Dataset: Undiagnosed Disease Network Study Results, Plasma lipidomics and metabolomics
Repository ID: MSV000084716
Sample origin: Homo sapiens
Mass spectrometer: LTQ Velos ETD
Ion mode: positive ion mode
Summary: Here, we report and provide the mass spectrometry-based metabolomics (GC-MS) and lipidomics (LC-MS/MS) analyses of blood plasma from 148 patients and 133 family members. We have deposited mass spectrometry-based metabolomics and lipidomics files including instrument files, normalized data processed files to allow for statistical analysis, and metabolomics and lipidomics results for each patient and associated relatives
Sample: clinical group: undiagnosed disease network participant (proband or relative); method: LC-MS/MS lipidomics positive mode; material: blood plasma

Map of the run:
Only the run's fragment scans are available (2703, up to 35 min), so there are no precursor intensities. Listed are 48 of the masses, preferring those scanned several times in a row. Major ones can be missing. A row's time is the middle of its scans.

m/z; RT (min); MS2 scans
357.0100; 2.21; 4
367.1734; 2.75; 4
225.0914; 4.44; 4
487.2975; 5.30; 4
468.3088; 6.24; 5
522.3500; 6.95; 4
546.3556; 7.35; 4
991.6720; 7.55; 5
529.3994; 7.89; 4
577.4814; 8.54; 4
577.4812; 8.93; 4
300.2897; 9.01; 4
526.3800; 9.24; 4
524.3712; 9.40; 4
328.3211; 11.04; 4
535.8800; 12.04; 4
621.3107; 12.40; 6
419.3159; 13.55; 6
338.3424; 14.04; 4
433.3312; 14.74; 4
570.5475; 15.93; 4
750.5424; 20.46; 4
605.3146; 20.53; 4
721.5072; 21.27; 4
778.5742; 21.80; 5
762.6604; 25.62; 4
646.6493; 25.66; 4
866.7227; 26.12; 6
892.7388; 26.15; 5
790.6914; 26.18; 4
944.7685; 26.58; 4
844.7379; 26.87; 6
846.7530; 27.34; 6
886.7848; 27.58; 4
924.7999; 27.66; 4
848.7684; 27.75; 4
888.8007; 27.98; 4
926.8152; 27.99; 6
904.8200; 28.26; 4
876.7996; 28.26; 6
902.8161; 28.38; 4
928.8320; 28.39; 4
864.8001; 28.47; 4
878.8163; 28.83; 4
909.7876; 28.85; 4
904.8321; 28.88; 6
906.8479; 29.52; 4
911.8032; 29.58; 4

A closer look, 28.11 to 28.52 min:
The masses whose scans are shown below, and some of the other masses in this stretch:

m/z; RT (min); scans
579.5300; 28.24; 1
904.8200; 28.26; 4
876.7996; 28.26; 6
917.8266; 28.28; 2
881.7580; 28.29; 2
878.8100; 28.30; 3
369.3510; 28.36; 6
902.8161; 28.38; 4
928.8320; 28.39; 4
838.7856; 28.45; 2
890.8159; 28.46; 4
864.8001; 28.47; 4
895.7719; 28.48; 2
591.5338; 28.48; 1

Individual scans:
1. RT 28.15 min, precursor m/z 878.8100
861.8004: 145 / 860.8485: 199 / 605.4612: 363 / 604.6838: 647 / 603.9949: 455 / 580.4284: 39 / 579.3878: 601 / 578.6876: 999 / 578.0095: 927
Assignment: Ion formula probably C55H106NO6+. The selected precursor is its M+2 isotope peak.

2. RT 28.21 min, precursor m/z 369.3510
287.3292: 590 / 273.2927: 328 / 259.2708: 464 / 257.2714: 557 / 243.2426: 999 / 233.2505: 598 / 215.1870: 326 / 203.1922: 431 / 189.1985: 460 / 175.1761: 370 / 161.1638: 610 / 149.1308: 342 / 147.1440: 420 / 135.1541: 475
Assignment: The ion is C27H45+. This scan alone may not settle the call. Much of the strong signal is not assigned to this ion.

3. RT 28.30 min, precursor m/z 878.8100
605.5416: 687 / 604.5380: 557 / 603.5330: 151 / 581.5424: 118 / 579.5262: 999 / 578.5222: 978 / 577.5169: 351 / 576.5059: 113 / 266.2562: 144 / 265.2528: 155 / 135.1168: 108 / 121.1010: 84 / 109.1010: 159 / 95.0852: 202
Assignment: Ion formula probably C55H106NO6+. The selected precursor is its M+2 isotope peak.

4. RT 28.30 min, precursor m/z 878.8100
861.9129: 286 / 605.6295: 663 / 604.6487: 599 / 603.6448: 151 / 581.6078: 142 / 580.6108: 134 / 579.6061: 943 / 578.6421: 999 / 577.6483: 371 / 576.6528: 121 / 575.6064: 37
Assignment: The ion is C55H106NO6+. The selected precursor is its M+2 isotope peak.

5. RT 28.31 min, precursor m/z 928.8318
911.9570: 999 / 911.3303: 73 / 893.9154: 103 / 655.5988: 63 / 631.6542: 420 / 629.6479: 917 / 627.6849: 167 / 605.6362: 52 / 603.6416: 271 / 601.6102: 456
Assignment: The ion is C59H110NO6+. This scan alone may not settle the call.

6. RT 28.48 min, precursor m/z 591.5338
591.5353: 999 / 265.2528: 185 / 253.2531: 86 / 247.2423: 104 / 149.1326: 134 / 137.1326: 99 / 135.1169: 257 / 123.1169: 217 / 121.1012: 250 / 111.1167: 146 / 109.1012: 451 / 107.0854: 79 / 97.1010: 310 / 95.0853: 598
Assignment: Likely formula C38H72O5 ([M+H-H2O]+, ion C38H71O4+). Class: Glycerolipids.
Assigned peaks:
  m/z 95.0853 C7H11+
  m/z 97.1010 C7H13+
  m/z 107.0854 C8H11+
  m/z 109.1012 C8H13+
  m/z 111.1167 C8H15+
  m/z 121.1012 C9H13+
  m/z 123.1169 C9H15+
  m/z 135.1169 C10H15+
  m/z 137.1326 C10H17+
  m/z 149.1326 C11H17+
  m/z 247.2423 C18H31+
  m/z 253.2531 C17H33O+
  m/z 265.2528 C18H33O+
  m/z 591.5353 C38H71O4+ (precursor)

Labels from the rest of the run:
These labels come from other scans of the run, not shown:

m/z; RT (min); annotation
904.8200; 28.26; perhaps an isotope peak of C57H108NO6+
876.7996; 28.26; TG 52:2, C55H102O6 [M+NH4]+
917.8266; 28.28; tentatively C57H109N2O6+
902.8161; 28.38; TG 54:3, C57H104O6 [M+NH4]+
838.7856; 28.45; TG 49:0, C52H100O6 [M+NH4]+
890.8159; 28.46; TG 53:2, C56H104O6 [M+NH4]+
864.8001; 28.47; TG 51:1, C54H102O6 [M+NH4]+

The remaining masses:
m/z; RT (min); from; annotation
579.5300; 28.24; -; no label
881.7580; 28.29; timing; probably [M+Na]+ of the molecule that gives 876.7996 (TG 52:2)
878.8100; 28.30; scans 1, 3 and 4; perhaps an isotope peak of C55H106NO6+
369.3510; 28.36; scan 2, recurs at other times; probably C27H45+ (the spectrum may be mixed) (perhaps background, or a peak's tail)
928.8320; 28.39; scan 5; probably C59H110NO6+
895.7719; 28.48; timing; probably [M+Na]+ of the molecule that gives 890.8159 (TG 53:2)
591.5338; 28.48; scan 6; probably C38H72O5 [M+H-H2O]+

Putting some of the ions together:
- At 28.26 min, 2 masses probably come from one molecule, TG 52:2 (C55H102O6): 876.7996 [M+NH4]+ and 881.7580 [M+Na]+.
- At 28.46 min, 2 masses probably come from one molecule, TG 53:2 (C56H104O6): 890.8159 [M+NH4]+ and 895.7719 [M+Na]+.